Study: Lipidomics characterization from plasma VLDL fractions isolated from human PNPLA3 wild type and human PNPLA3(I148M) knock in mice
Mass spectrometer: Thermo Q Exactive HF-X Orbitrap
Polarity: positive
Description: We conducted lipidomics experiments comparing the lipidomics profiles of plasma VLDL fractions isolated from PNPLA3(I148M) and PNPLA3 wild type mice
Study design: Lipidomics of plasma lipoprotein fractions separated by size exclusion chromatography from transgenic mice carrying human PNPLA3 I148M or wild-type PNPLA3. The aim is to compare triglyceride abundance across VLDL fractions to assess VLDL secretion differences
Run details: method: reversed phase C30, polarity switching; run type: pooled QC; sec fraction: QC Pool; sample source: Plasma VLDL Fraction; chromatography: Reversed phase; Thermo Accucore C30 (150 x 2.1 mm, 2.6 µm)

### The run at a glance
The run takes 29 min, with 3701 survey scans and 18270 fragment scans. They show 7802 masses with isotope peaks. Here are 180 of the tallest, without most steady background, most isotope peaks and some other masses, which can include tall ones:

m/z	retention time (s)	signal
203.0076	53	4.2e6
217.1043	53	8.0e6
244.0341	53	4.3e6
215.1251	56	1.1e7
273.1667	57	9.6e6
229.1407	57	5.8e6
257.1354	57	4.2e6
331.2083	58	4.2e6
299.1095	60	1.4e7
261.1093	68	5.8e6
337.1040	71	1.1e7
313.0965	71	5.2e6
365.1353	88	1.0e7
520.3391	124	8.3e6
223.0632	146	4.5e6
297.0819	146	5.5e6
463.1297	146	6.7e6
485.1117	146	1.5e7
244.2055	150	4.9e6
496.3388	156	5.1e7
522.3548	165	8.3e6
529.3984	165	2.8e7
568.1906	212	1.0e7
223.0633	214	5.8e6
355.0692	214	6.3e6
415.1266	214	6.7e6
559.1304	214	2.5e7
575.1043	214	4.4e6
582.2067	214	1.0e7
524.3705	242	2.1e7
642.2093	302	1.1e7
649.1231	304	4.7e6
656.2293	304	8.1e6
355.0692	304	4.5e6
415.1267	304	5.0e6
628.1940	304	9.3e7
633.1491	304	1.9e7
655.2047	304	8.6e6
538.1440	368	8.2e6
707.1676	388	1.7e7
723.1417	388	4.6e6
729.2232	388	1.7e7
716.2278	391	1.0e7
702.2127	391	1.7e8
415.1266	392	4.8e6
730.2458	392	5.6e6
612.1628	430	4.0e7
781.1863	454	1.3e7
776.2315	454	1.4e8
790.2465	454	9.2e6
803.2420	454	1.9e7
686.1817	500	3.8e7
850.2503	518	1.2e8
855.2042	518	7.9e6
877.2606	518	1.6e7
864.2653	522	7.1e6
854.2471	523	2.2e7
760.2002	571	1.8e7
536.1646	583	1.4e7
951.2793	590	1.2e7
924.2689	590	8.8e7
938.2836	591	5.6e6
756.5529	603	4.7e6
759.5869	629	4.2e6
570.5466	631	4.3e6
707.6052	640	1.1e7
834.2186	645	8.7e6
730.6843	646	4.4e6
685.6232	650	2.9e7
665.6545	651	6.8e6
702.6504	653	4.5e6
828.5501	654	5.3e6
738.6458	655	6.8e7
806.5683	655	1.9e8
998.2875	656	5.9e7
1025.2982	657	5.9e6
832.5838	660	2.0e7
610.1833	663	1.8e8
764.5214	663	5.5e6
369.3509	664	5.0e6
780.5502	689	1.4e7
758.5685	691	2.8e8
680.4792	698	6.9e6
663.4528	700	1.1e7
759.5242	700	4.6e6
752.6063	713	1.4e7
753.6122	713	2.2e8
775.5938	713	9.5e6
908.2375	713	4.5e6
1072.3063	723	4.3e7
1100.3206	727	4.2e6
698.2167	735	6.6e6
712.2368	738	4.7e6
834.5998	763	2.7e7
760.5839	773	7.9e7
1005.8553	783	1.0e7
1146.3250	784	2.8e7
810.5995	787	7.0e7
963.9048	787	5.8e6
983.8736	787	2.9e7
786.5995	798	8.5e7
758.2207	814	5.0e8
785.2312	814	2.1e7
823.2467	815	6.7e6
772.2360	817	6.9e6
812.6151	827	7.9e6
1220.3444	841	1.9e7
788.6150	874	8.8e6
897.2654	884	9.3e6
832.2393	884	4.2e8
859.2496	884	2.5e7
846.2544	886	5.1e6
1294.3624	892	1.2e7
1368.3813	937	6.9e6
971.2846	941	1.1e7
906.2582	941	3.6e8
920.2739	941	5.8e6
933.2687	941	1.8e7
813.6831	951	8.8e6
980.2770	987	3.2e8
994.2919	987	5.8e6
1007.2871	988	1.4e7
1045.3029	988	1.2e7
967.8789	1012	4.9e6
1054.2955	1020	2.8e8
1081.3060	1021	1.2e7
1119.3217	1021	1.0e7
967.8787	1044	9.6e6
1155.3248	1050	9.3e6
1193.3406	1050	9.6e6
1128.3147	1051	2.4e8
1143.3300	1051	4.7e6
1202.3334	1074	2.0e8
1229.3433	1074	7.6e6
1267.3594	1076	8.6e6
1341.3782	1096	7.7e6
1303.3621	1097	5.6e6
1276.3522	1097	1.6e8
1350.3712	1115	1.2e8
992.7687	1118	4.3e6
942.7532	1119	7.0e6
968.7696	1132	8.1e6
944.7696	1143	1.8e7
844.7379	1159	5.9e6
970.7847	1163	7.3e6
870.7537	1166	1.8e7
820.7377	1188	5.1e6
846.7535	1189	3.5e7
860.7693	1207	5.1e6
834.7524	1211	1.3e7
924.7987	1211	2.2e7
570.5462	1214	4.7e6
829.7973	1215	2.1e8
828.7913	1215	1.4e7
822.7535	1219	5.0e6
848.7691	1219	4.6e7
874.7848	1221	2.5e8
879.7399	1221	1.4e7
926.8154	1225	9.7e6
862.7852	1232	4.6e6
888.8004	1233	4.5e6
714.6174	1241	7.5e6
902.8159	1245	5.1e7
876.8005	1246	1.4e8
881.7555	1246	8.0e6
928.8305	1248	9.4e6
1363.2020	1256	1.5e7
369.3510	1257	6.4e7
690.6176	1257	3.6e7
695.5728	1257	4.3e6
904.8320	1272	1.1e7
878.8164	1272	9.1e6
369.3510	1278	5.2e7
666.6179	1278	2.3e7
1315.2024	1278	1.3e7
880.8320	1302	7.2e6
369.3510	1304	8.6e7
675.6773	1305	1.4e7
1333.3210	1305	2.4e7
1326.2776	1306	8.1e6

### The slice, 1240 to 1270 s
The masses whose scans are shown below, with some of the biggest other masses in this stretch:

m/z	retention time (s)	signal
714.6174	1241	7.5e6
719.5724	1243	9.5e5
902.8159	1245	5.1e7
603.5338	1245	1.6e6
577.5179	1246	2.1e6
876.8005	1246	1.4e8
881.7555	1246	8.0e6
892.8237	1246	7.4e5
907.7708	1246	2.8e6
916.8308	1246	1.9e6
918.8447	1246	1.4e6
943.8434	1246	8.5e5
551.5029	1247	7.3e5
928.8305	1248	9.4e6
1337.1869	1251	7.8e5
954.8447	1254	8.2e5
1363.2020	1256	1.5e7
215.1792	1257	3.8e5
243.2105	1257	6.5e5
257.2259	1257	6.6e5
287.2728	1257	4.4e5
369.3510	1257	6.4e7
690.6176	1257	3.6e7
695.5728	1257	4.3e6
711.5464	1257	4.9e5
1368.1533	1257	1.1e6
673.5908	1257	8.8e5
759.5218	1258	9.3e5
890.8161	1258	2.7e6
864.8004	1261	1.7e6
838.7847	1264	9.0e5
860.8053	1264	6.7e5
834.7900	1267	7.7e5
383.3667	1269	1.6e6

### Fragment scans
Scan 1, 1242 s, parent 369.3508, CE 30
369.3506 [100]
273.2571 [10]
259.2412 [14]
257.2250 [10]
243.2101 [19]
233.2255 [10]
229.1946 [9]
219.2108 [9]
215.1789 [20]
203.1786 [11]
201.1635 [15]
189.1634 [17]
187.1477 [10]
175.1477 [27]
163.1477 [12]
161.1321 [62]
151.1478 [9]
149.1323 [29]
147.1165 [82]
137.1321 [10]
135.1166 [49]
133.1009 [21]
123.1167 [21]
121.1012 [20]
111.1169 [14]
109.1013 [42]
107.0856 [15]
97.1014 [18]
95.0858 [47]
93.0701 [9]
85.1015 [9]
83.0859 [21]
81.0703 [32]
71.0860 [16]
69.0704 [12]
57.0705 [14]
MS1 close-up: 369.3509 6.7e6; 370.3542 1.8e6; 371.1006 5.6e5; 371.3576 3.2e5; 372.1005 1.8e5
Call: Composition C27H45+; not identified further. Possibly formed in the source. Confidence 1.00.
Annotated peaks: 57.0705 C4H9+ | 69.0704 C5H9+ | 71.0860 C5H11+ | 81.0703 C6H9+ | 83.0859 C6H11+ | 85.1015 C6H13+ | 93.0701 C7H9+ | 95.0858 C7H11+ | 97.1014 C7H13+ | 107.0856 C8H11+ | 109.1013 C8H13+ | 111.1169 C8H15+ | 121.1012 C9H13+ | 123.1167 C9H15+ | 133.1009 C10H13+ | 135.1166 C10H15+ | 137.1321 C10H17+ | 147.1165 C11H15+ | 149.1323 C11H17+ | 151.1478 C11H19+ | 161.1321 C12H17+ | 163.1477 C12H19+ | 175.1477 C13H19+ | 187.1477 C14H19+ | 189.1634 C14H21+ | 201.1635 C15H21+ | 203.1786 C15H23+ | 215.1789 C16H23+ | 219.2108 C16H27+ | 229.1946 C17H25+ | 243.2101 C18H27+ | 273.2571 C20H33+ | 369.3506 C27H45+ (precursor)

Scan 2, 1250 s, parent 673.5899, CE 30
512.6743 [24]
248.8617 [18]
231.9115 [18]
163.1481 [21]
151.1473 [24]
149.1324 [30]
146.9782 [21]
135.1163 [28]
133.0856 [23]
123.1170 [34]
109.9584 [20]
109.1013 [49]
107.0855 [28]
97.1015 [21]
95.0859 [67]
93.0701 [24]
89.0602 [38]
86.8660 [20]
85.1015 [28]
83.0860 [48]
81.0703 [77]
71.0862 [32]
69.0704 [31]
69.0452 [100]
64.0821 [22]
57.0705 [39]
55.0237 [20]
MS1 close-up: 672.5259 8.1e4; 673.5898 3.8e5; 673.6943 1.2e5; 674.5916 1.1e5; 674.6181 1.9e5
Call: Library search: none. Formula: undetermined. By mass alone: 163.1481 C12H19+, 149.1324 C11H17+, 133.0856 C6H13O3+, 123.1170 C9H15+, 109.1013 C8H13+, 107.0855 C8H11+, 97.1015 C7H13+, 95.0859 C7H11+, 93.0701 C7H9+, 89.0602 C4H9O2+, 85.1015 C6H13+, 83.0860 C6H11+, 81.0703 C6H9+, 69.0704 C5H9+, 69.0452 C3H5N2+.

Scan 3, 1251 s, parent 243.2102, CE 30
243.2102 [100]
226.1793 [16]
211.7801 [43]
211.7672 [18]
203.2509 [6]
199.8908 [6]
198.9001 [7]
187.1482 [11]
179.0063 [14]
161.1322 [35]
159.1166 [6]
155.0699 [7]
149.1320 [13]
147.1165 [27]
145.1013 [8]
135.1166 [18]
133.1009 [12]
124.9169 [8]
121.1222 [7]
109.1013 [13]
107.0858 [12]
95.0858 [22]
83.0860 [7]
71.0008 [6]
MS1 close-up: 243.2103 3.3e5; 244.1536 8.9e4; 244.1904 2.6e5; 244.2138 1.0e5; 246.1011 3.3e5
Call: Appears at about the same time as scan 1, whose fragments include this mass, so it may be a piece formed before the scan. From this scan alone: Best ion formula, uncertain: C18H27+. Confidence 0.68.
Annotated peaks: 83.0860 C6H11+ | 95.0858 C7H11+ | 107.0858 C8H11+ | 109.1013 C8H13+ | 133.1009 C10H13+ | 135.1166 C10H15+ | 145.1013 C11H13+ | 147.1165 C11H15+ | 149.1320 C11H17+ | 159.1166 C12H15+ | 161.1322 C12H17+ | 187.1482 C14H19+ | 243.2102 C18H27+ (precursor)

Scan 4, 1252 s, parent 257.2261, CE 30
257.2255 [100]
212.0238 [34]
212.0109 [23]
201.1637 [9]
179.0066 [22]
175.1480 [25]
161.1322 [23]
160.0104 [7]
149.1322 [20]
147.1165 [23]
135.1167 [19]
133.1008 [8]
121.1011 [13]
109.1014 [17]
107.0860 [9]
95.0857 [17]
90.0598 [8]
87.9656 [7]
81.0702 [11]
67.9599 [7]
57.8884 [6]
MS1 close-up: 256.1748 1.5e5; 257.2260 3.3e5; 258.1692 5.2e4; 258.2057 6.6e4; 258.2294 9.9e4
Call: Best ion formula, uncertain: C19H29+. Confidence 0.77.
Ranked candidates: CC12CCCC=C1CCC1C2CCC2(C)C(O)CCC12 as [M+H-H2O]+ (0.14) | Androstenol, CC12C=CCC1C1CCC3CC(O)CCC3(C)C1CC2 as [M+H-H2O]+ (0.08) | C=C(C)C=CC=C(C)C=CC1C(C)=CCCC1(C)C as [M+H]+ (0.03) | something else (0.75)
Annotated peaks: 81.0702 C6H9+ | 95.0857 C7H11+ | 107.0860 C8H11+ | 109.1014 C8H13+ | 121.1011 C9H13+ | 133.1008 C10H13+ | 135.1167 C10H15+ | 147.1165 C11H15+ | 149.1322 C11H17+ | 161.1322 C12H17+ | 175.1480 C13H19+ | 201.1637 C15H21+ | 257.2255 C19H29+ (precursor)

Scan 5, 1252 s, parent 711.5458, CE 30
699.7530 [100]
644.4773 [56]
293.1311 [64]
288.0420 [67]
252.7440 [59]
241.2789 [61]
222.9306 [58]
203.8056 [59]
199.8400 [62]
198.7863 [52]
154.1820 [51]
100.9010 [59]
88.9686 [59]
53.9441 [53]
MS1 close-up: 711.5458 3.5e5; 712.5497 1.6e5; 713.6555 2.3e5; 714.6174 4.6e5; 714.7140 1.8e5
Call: Composition C47H76KO2+; not identified further. This ion alone may not settle the call. Much of the strong signal is not assigned to this ion.

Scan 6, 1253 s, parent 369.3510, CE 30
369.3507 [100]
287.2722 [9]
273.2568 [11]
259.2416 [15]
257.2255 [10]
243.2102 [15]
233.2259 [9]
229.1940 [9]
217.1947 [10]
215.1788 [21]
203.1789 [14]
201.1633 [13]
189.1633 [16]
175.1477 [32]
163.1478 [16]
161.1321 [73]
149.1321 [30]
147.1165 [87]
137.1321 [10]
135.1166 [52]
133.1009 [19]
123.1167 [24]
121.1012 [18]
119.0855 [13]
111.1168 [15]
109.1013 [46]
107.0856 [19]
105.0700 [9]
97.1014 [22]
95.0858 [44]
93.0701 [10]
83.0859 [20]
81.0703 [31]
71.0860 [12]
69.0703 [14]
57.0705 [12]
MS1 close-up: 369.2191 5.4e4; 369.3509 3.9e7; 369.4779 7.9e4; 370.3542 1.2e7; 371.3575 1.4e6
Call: Composition C27H45+; not identified further. Confidence 1.00. Likely class: Steroids and steroid derivatives.
Annotated peaks: 57.0705 C4H9+ | 69.0703 C5H9+ | 71.0860 C5H11+ | 81.0703 C6H9+ | 83.0859 C6H11+ | 93.0701 C7H9+ | 95.0858 C7H11+ | 97.1014 C7H13+ | 105.0700 C8H9+ | 107.0856 C8H11+ | 109.1013 C8H13+ | 111.1168 C8H15+ | 119.0855 C9H11+ | 121.1012 C9H13+ | 123.1167 C9H15+ | 133.1009 C10H13+ | 135.1166 C10H15+ | 137.1321 C10H17+ | 147.1165 C11H15+ | 149.1321 C11H17+ | 161.1321 C12H17+ | 163.1478 C12H19+ | 175.1477 C13H19+ | 189.1633 C14H21+ | 201.1633 C15H21+ | 203.1789 C15H23+ | 215.1788 C16H23+ | 217.1947 C16H25+ | 233.2259 C17H29+ | 243.2102 C18H27+ | 259.2416 C19H31+ | 369.3507 C27H45+ (precursor)

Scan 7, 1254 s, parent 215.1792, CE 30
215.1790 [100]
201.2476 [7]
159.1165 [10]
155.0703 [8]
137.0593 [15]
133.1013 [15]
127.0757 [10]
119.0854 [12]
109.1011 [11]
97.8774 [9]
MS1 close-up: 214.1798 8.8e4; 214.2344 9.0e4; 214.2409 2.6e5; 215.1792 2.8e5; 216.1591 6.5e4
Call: Comes out with scan 1, which has this ion among its fragments, so it may be a piece broken off in the ion source. Going by this scan only: Best ion formula, uncertain: C16H23+. This spectrum alone may not be enough to confirm it.

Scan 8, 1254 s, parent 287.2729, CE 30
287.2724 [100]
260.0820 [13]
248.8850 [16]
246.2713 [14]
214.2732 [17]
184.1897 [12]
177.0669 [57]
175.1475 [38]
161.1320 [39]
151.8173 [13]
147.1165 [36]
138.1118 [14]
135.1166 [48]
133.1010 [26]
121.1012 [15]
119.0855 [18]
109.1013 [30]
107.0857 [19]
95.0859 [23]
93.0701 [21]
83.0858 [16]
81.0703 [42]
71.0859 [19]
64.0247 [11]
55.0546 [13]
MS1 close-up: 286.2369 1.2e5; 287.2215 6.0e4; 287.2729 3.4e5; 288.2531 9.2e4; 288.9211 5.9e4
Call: Best ion formula, uncertain: C21H35+. Confidence 0.77.
Ranked candidates for C21H34 [M+H]+: CCC1(C)CCCC2(C)C3CCC(C(C)C)=CC3=CCC12 (0.17) | CCC1CCC2C3CC=C4CCCCC4(C)C3CCC12C (0.13) | something else (0.70)
Annotated peaks: 55.0546 C4H7+ | 71.0859 C5H11+ | 81.0703 C6H9+ | 83.0858 C6H11+ | 93.0701 C7H9+ | 95.0859 C7H11+ | 107.0857 C8H11+ | 109.1013 C8H13+ | 119.0855 C9H11+ | 121.1012 C9H13+ | 133.1010 C10H13+ | 135.1166 C10H15+ | 147.1165 C11H15+ | 161.1320 C12H17+ | 175.1475 C13H19+ | 287.2724 C21H35+ (precursor)

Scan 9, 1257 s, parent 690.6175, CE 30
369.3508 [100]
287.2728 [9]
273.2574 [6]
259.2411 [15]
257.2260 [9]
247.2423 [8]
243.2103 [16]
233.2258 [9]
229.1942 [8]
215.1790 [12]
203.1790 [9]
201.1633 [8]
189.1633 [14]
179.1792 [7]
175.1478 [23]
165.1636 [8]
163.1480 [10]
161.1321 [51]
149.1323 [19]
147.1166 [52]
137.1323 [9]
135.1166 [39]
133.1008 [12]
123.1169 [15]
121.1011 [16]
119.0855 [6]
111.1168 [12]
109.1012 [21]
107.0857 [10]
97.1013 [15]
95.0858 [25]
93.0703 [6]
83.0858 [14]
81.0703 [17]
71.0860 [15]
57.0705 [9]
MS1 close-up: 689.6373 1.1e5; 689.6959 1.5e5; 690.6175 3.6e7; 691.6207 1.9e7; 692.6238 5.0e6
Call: Appears at about the same time as scan 5, and together they fit one molecule, C47H76O2, as [M+K]+ there and [M+NH4]+ here. Lipid: CE 20:4 (C47H76O2, [M+NH4]+).
Annotated peaks: 57.0705 C4H9+ | 71.0860 C5H11+ | 81.0703 C6H9+ | 83.0858 C6H11+ | 93.0703 C7H9+ | 95.0858 C7H11+ | 97.1013 C7H13+ | 107.0857 C8H11+ | 109.1012 C8H13+ | 111.1168 C8H15+ | 119.0855 C9H11+ | 121.1011 C9H13+ | 123.1169 C9H15+ | 133.1008 C10H13+ | 135.1166 C10H15+ | 137.1323 C10H17+ | 147.1166 C11H15+ | 149.1323 C11H17+ | 161.1321 C12H17+ | 163.1480 C12H19+ | 165.1636 C12H21+ | 175.1478 C13H19+ | 179.1792 C13H23+ | 189.1633 C14H21+ | 201.1633 C15H21+ | 203.1790 C15H23+ | 215.1790 C16H23+ | 233.2258 C17H29+ | 243.2103 C18H27+ | 247.2423 C18H31+ | 257.2260 C19H29+ | 273.2574 C20H33+ | 287.2728 C21H35+

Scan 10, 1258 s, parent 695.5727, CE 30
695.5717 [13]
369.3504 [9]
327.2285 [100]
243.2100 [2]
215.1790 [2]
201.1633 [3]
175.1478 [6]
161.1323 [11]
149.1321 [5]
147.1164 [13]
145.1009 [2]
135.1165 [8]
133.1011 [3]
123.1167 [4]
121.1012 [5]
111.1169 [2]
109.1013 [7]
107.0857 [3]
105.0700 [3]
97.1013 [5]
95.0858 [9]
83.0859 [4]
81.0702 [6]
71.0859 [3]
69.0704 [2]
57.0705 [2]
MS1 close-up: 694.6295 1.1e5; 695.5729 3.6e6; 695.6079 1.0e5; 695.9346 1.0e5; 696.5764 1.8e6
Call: Elutes with scan 9, and together they fit one molecule, C47H76O2, as [M+NH4]+ there and [M+Na]+ here. The ion is then C47H76NaO2+.

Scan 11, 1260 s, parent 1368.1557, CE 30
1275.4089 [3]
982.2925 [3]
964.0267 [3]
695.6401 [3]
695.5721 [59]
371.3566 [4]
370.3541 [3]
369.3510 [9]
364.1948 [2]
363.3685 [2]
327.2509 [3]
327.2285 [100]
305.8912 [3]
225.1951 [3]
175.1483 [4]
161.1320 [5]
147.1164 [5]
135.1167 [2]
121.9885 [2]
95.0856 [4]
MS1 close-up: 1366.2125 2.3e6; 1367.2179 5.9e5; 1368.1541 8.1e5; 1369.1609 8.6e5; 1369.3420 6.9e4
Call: Appears at about the same time as scan 9, and together they fit one molecule, C47H76O2, as [M+NH4]+ there and [2M+Na]+ here. So this ion is probably C94H152NaO4+.

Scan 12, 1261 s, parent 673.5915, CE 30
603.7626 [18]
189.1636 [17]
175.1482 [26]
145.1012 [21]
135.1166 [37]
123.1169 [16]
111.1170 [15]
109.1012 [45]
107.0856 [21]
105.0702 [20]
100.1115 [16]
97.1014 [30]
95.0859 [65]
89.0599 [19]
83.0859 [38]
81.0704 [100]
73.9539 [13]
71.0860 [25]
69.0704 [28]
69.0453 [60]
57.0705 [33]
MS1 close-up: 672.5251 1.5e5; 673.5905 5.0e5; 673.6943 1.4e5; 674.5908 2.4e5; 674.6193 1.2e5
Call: Comes out with scan 9, and together they fit one molecule, C47H76O2, as [M+NH4]+ there and [M+H]+ here. That would make the ion C47H77O2+.
Annotated peaks: 57.0705 C4H9+ | 69.0704 C5H9+ | 71.0860 C5H11+ | 81.0704 C6H9+ | 83.0859 C6H11+ | 95.0859 C7H11+ | 97.1014 C7H13+ | 105.0702 C8H9+ | 107.0856 C8H11+ | 109.1012 C8H13+ | 111.1170 C8H15+ | 123.1169 C9H15+ | 135.1166 C10H15+ | 145.1012 C11H13+ | 175.1482 C13H19+ | 189.1636 C14H21+

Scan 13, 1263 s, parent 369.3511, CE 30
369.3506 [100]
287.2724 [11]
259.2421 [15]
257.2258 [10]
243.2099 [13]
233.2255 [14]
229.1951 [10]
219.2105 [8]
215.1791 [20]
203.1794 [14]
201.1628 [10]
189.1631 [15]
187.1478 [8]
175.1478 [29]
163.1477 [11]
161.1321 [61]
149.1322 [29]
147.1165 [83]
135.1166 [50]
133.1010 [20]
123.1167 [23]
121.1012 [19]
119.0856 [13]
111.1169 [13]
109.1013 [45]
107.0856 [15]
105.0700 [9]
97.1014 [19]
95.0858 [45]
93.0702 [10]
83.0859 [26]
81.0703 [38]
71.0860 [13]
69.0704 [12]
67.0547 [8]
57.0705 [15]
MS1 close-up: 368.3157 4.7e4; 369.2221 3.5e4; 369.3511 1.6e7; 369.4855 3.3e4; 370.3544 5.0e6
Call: Composition C27H45+; not identified further. Confidence 1.00. Likely class: Steroids and steroid derivatives.
Annotated peaks: 57.0705 C4H9+ | 67.0547 C5H7+ | 69.0704 C5H9+ | 71.0860 C5H11+ | 81.0703 C6H9+ | 83.0859 C6H11+ | 93.0702 C7H9+ | 95.0858 C7H11+ | 97.1014 C7H13+ | 105.0700 C8H9+ | 107.0856 C8H11+ | 109.1013 C8H13+ | 111.1169 C8H15+ | 119.0856 C9H11+ | 121.1012 C9H13+ | 123.1167 C9H15+ | 133.1010 C10H13+ | 135.1166 C10H15+ | 147.1165 C11H15+ | 149.1322 C11H17+ | 161.1321 C12H17+ | 163.1477 C12H19+ | 175.1478 C13H19+ | 187.1478 C14H19+ | 189.1631 C14H21+ | 203.1794 C15H23+ | 215.1791 C16H23+ | 219.2105 C16H27+ | 229.1951 C17H25+ | 257.2258 C19H29+ | 259.2421 C19H31+ | 369.3506 C27H45+ (precursor)

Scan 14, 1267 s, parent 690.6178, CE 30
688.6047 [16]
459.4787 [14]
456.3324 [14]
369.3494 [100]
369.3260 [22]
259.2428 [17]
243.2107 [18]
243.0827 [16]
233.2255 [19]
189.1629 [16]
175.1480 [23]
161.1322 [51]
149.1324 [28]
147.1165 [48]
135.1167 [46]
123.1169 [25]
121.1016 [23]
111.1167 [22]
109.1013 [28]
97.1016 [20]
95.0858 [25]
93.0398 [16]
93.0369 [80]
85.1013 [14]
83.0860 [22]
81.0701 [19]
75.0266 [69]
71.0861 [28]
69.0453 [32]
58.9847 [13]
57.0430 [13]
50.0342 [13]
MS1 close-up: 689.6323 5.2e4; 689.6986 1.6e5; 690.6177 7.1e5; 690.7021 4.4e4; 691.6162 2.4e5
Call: This mass peaks at the same time as that of scan 5, and the two masses fit one molecule, C47H76O2, as [M+K]+ there and [M+NH4]+ here. The ion is then C47H80NO2+.
Annotated peaks: 71.0861 C5H11+ | 81.0701 C6H9+ | 83.0860 C6H11+ | 85.1013 C6H13+ | 95.0858 C7H11+ | 97.1016 C7H13+ | 109.1013 C8H13+ | 111.1167 C8H15+ | 121.1016 C9H13+ | 123.1169 C9H15+ | 135.1167 C10H15+ | 147.1165 C11H15+ | 149.1324 C11H17+ | 161.1322 C12H17+ | 175.1480 C13H19+ | 243.2107 C18H27+ | 259.2428 C19H31+

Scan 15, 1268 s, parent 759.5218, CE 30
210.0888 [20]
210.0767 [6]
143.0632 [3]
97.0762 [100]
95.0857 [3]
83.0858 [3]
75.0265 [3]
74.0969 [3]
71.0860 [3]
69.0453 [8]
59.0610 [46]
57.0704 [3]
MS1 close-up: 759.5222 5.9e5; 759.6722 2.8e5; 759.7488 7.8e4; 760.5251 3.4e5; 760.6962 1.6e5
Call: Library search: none. Formula: undetermined. By mass alone: 97.0762 C5H9N2+, 69.0453 C3H5N2+.

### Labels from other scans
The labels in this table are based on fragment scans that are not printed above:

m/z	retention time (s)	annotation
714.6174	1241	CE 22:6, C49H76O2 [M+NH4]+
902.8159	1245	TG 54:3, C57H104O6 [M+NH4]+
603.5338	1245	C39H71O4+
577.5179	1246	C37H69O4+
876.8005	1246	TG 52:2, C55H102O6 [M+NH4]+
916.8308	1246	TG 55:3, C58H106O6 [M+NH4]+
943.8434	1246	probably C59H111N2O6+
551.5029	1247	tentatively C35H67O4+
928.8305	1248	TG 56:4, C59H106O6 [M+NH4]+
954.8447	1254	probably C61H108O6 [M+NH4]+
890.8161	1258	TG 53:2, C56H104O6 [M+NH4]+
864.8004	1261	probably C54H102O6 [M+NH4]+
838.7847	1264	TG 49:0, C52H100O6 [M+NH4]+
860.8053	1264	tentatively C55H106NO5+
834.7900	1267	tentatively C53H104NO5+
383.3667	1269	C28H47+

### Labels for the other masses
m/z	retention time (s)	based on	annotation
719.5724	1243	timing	probably [M+Na]+ of the molecule that gives 714.6174 (CE 22:6)
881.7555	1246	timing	probably [M+Na]+ of the molecule that gives 876.8005 (TG 52:2)
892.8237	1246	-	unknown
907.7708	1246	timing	probably [M+Na]+ of the molecule that gives 902.8159 (TG 54:3)
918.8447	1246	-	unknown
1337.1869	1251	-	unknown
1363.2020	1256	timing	probably [2M+NH4]+ of the molecule that gives 690.6176 (CE 20:4)
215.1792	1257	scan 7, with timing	C16H23+, probably an in-source fragment of the molecule that gives 690.6176 (CE 20:4)
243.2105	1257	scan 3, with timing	C18H27+, probably an in-source fragment of the molecule that gives 690.6176 (CE 20:4)
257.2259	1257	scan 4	tentatively C19H29+
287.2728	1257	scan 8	tentatively C21H35+
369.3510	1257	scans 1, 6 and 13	C27H45+
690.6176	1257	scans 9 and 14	CE 20:4, C47H76O2 [M+NH4]+
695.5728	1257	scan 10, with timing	probably [M+Na]+ of the molecule that gives 690.6176 (CE 20:4)
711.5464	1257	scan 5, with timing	probably [M+K]+ of the molecule that gives 690.6176 (CE 20:4)
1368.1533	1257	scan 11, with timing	probably [2M+Na]+ of the molecule that gives 690.6176 (CE 20:4)
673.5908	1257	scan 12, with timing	probably [M+H]+ of the molecule that gives 690.6176 (CE 20:4)
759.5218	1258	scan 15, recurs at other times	unknown (perhaps background, or a peak's tail)

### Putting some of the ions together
- At 1241 s, 2 masses probably come from one molecule, CE 22:6 (C49H76O2): 714.6174 [M+NH4]+ and 719.5724 [M+Na]+.
- At 1245 s, 2 masses probably come from one molecule, TG 54:3 (C57H104O6): 902.8159 [M+NH4]+ and 907.7708 [M+Na]+.
- At 1246 s, 2 masses probably come from one molecule, TG 52:2 (C55H102O6): 876.8005 [M+NH4]+ and 881.7555 [M+Na]+.
- At 1257 s, 8 masses probably come from one molecule, CE 20:4 (C47H76O2): 690.6176 [M+NH4]+, 673.5908 [M+H]+, 695.5728 [M+Na]+, 711.5464 [M+K]+, 1368.1533 [2M+Na]+, 1363.2020 [2M+NH4]+, 215.1792 fragment and 243.2105 fragment.